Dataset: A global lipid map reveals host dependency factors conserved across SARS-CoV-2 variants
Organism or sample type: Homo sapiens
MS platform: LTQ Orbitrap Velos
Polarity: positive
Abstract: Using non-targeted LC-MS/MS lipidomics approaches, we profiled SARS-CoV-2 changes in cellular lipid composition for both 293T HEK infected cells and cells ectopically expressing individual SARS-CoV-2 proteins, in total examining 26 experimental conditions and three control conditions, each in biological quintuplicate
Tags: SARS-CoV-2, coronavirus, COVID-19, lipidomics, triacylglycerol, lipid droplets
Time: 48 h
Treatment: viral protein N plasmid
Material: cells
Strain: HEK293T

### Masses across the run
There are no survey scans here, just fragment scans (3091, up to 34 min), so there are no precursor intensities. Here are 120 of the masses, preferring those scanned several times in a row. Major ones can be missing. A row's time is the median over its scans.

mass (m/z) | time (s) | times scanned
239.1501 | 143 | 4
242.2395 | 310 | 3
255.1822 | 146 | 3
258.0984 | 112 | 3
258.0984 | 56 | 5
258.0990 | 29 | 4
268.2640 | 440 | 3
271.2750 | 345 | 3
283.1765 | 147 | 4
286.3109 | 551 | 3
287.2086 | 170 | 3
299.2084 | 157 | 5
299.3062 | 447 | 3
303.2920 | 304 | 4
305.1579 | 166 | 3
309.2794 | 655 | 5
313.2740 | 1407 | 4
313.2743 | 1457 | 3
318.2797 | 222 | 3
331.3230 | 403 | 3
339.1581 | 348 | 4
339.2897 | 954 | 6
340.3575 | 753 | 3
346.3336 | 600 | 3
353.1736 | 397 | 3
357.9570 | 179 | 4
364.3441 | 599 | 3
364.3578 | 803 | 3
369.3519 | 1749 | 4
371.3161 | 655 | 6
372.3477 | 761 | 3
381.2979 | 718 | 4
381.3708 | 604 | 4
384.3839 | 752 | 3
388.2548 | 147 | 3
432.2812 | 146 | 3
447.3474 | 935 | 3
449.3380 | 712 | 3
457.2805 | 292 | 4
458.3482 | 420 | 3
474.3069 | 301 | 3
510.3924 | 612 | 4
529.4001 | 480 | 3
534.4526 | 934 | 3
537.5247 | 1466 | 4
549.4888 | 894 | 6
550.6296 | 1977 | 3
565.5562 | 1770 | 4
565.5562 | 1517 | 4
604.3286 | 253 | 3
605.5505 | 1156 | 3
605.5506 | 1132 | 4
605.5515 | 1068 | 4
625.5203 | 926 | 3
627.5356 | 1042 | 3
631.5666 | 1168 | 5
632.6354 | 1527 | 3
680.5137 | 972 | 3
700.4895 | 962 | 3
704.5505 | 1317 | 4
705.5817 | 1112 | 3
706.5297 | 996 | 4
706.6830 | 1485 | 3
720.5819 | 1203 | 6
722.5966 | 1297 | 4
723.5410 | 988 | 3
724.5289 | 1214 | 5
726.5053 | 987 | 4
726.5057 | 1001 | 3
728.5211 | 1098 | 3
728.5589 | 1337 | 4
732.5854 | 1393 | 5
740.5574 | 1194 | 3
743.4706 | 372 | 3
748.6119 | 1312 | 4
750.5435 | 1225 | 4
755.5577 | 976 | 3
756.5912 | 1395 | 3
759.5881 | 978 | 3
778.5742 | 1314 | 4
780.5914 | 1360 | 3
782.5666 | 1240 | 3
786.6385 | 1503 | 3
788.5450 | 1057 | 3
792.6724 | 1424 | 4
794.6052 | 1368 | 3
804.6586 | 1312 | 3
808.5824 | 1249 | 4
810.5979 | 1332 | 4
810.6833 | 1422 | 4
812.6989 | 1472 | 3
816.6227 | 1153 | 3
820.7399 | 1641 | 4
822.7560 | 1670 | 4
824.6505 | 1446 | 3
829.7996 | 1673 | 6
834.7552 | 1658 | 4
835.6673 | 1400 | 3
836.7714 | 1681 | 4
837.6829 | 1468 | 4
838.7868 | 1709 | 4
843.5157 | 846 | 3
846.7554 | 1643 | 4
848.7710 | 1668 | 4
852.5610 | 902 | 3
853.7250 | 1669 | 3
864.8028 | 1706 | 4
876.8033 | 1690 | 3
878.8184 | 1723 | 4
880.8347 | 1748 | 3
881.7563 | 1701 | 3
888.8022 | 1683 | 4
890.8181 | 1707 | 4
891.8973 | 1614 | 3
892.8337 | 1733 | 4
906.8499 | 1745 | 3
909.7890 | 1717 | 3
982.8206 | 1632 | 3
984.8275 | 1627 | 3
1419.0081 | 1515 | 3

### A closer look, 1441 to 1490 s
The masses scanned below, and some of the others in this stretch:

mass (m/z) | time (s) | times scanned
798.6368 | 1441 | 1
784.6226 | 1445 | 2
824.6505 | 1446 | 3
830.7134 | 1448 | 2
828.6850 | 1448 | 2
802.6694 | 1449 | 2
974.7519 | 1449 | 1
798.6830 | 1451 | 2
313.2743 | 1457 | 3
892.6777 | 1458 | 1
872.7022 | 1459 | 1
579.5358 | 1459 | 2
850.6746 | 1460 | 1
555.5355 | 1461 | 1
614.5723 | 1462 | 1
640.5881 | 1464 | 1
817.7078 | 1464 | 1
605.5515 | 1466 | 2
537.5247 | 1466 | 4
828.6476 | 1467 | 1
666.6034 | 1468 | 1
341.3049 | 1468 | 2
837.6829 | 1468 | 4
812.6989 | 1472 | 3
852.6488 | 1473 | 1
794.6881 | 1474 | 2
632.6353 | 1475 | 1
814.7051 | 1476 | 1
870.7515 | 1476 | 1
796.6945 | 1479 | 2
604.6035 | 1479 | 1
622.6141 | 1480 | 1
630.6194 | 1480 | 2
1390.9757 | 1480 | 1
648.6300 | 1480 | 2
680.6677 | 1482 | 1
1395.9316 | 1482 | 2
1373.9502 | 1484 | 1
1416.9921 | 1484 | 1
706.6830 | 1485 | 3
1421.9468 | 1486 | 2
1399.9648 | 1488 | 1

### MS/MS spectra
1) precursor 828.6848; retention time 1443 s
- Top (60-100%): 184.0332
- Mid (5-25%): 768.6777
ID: Ion formula probably C48H95NO7P+. A better scan would help confirm this. Some main peaks are unassigned, so the spectrum may be mixed.

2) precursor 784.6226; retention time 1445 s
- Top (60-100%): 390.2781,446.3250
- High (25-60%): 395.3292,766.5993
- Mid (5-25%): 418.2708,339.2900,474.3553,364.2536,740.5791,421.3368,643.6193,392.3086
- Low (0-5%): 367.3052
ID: Ion formula probably C45H87NO7P+. Confidence 0.77.
Peaks: 339.2900: C21H39O3+; 390.2781: C20H41NO4P+; 395.3292: C21H48O4P+

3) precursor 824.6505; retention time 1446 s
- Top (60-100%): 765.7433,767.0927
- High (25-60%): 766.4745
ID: Composition C46H92NNaO7P+; not identified further. This ion alone may not settle the call. Some main peaks are unassigned, so the spectrum may be mixed.

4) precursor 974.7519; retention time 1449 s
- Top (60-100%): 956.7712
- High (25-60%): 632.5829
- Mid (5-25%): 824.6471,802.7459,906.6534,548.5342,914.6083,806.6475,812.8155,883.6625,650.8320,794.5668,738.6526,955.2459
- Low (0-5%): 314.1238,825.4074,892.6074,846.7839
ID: Ion formula probably C54H104NO13+. A better scan would help confirm this.

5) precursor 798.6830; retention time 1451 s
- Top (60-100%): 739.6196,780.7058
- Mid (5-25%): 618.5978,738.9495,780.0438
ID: Ion formula probably C47H92NO8+. A better scan would help confirm this. Some main peaks are unassigned, so the spectrum may be mixed.

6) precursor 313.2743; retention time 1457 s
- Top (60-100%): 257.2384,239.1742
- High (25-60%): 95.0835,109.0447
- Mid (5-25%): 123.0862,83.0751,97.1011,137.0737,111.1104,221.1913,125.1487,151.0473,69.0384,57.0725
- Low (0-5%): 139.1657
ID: Composition C19H37O3+; not identified further. A better scan would help confirm this. Some main peaks are unassigned, so the spectrum may be mixed.

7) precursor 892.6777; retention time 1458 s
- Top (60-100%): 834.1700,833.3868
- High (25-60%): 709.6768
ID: Composition C50H96NNaO8P+; not identified further. A better scan would help confirm this. Some main peaks are unassigned, so the spectrum may be mixed.

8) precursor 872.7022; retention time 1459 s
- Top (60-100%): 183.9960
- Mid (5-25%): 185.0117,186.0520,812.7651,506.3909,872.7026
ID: Ion formula probably C50H97NO8P+. The selected precursor is its M+2 isotope peak.

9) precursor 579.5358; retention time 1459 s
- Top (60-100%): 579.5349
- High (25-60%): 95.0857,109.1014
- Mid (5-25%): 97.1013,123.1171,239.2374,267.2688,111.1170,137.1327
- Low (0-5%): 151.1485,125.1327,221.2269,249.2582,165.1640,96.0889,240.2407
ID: Ion formula probably C37H71O4+.
Peaks: 95.0857: C7H11+; 97.1013: C7H13+; 109.1014: C8H13+; 111.1170: C8H15+; 123.1171: C9H15+; 125.1327: C9H17+; 137.1327: C10H17+; 151.1485: C11H19+; 165.1640: C12H21+; 221.2269: C16H29+; 239.2374: C16H31O+; 249.2582: C18H33+; 267.2688: C18H35O+; 579.5349: precursor

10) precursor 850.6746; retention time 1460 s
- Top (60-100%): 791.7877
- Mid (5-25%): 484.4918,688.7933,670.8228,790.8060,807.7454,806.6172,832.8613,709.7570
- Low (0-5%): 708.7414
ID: Ion formula probably C48H93NNaO9+. This ion alone may not settle the call.

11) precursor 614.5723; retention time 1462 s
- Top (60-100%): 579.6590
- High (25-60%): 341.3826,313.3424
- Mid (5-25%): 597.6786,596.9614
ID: Ion formula probably C37H76NO5+. A better scan would help confirm this. Some main peaks are unassigned, so the spectrum may be mixed.

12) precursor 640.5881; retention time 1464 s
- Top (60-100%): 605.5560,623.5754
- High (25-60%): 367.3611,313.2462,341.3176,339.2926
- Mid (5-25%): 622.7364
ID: Ion formula probably C39H78NO5+.

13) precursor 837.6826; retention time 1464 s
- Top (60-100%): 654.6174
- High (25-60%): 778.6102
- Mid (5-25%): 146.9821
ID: Likely the lipid SM 42:1;O2 (C47H95N2O6P, [M+Na]+). Confidence 0.83.
Peaks: 146.9821: C2H5NaO4P+; 778.6102: C44H86NNaO6P+ (loss of C3H9N)

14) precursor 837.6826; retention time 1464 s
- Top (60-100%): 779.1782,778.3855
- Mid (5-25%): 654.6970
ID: Composition C47H95N2NaO6P+; not identified further. A better scan would help confirm this. Some main peaks are unassigned, so the spectrum may be mixed.

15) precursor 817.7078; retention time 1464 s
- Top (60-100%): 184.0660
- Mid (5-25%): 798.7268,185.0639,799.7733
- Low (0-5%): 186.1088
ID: Tentatively the lipid SM 42:1;O2 (C47H96N2O6P, [M]+). The selected precursor is its M+2 isotope peak. Confidence 0.55.

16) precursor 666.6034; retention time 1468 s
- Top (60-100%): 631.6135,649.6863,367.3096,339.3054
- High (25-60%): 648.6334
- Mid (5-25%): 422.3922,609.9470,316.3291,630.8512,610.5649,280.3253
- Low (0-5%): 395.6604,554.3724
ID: Ion formula probably C41H80NO5+. A better scan would help confirm this. Some main peaks are unassigned, so the spectrum may be mixed.

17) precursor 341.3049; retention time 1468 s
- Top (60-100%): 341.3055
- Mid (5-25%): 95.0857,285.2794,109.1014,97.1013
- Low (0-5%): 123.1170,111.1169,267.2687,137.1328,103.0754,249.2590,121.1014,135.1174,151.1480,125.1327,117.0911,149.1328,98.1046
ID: Composition C21H41O3+; not identified further. Confidence 1.00. Class: Glycerolipids.
Peaks: 95.0857: C7H11+; 97.1013: C7H13+; 103.0754: C5H11O2+; 109.1014: C8H13+; 111.1169: C8H15+; 117.0911: C6H13O2+; 121.1014: C9H13+; 123.1170: C9H15+; 125.1327: C9H17+; 135.1174: C10H15+; 137.1328: C10H17+; 149.1328: C11H17+; 151.1480: C11H19+ (loss of C10H22O3); 267.2687: C18H35O+ (loss of C3H6O2); 285.2794: C18H37O2+ (loss of C3H4O); 341.3055: precursor

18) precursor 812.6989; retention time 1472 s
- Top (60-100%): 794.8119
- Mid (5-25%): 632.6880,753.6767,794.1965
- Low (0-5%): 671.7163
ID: Composition C48H94NO8+; not identified further. A better scan would help confirm this. Some main peaks are unassigned, so the spectrum may be mixed.

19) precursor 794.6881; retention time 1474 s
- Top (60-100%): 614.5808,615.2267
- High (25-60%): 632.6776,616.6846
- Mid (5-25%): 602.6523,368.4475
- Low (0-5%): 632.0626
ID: Composition C48H92NO7+; not identified further. A better scan would help confirm this.

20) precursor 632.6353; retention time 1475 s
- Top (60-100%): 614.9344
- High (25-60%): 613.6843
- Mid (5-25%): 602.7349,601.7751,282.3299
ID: Ion formula probably C42H82NO2+. A better scan would help confirm this. Some main peaks are unassigned, so the spectrum may be mixed.

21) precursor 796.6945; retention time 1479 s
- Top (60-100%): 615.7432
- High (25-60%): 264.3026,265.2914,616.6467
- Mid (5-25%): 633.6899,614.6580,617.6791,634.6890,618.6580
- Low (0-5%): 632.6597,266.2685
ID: Ion formula probably C48H92NO7+. The selected precursor is its M+2 isotope peak.

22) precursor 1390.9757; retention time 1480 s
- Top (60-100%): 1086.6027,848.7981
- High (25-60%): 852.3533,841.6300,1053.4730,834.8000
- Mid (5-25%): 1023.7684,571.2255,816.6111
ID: Ion formula probably C75H142NO17P2+. A better scan would help confirm this. Some main peaks are unassigned, so the spectrum may be mixed.

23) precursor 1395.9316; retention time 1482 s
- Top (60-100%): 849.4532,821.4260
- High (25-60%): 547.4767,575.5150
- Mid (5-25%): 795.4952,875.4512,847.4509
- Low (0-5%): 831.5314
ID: Ion formula probably C75H138NaO17P2+. A better scan would help confirm this. Some main peaks are unassigned, so the spectrum may be mixed.

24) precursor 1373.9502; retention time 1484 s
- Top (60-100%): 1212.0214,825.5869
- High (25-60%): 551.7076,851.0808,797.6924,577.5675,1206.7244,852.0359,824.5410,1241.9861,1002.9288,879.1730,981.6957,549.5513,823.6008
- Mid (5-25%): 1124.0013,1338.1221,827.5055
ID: Ion formula probably C75H139O17P2+. This ion alone may not settle the call.

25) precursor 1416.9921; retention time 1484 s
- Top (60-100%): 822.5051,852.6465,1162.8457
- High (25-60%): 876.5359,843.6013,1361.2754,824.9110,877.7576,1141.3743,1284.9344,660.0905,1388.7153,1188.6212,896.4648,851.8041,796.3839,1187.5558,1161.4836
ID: Ion formula probably C77H144NO17P2+. Some main peaks are unassigned, so the spectrum may be mixed.

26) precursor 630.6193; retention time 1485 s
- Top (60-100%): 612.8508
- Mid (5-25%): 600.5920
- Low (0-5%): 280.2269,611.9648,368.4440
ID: Ion formula probably C42H80NO2+. Some main peaks are unassigned, so the spectrum may be mixed.

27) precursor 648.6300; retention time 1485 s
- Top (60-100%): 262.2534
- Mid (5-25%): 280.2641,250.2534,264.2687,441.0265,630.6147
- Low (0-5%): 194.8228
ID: Likely formula C42H81NO3 ([M+H]+, ion C42H82NO3+). A better scan would help confirm this. Confidence 0.93.
Peaks: 250.2534: C17H32N+; 262.2534: C18H32N+; 264.2687: C18H34N+; 280.2641: C18H34NO+

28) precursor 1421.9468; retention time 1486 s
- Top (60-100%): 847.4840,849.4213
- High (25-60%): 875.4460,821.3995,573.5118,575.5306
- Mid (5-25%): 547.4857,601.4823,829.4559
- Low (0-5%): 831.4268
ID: Ion formula probably C77H140NaO17P2+. This ion alone may not settle the call. Some main peaks are unassigned, so the spectrum may be mixed.

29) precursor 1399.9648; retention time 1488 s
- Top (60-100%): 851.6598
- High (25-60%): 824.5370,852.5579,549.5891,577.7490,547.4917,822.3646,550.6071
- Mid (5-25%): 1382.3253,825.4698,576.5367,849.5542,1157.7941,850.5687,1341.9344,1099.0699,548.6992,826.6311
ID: Ion formula probably C77H141O17P2+. This ion alone may not settle the call. Some main peaks are unassigned, so the spectrum may be mixed.

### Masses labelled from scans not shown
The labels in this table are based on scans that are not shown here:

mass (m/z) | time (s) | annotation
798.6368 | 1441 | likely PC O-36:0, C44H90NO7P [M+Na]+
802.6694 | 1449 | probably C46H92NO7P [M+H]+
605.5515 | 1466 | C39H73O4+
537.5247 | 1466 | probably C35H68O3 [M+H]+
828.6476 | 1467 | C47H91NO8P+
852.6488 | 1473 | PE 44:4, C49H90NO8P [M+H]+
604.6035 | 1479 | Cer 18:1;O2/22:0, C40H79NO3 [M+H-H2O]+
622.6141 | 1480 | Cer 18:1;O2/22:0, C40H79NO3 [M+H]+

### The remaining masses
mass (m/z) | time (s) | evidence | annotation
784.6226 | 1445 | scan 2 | tentatively C45H87NO7P+
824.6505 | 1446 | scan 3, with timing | probably [M+Na]+ of the molecule that gives 802.6694 (C46H92NO7P)
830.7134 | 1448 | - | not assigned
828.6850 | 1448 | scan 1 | tentatively C48H95NO7P+ (the spectrum may be mixed)
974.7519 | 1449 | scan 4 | tentatively C54H104NO13+
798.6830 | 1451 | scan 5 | tentatively C47H92NO8+ (the spectrum may be mixed)
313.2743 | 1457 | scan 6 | probably C19H37O3+ (the spectrum may be mixed)
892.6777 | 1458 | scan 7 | probably C50H96NNaO8P+ (the spectrum may be mixed)
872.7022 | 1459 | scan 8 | perhaps an isotope peak of C50H97NO8P+
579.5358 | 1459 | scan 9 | tentatively C37H71O4+
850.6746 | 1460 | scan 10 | tentatively C48H93NNaO9+
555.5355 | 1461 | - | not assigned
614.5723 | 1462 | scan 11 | tentatively C37H76NO5+ (the spectrum may be mixed)
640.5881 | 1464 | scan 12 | tentatively C39H78NO5+
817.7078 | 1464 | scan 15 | perhaps an isotope peak of C47H96N2O6P+
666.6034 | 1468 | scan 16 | tentatively C41H80NO5+ (the spectrum may be mixed)
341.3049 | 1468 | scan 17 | C21H41O3+
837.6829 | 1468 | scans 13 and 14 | likely SM 42:1;O2, C47H95N2O6P [M+Na]+
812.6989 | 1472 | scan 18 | probably C48H94NO8+ (the spectrum may be mixed)
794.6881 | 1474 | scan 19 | probably C48H92NO7+
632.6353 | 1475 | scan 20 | tentatively C42H82NO2+ (the spectrum may be mixed)
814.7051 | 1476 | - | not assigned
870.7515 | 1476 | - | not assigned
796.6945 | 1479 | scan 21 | perhaps an isotope peak of C48H92NO7+
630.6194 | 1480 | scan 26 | tentatively C42H80NO2+ (the spectrum may be mixed)
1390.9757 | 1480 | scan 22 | tentatively C75H142NO17P2+ (the spectrum may be mixed)
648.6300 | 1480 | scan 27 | probably C42H81NO3 [M+H]+
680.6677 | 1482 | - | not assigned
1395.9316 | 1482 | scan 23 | tentatively C75H138NaO17P2+ (the spectrum may be mixed)
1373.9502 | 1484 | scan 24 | tentatively C75H139O17P2+
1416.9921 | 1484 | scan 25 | tentatively C77H144NO17P2+ (the spectrum may be mixed)
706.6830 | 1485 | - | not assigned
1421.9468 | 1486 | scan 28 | tentatively C77H140NaO17P2+ (the spectrum may be mixed)
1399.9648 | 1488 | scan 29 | tentatively C77H141O17P2+ (the spectrum may be mixed)

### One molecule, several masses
- At 1449 s, 2 masses probably come from one molecule, C46H92NO7P: 802.6694 [M+H]+ and 824.6505 [M+Na]+.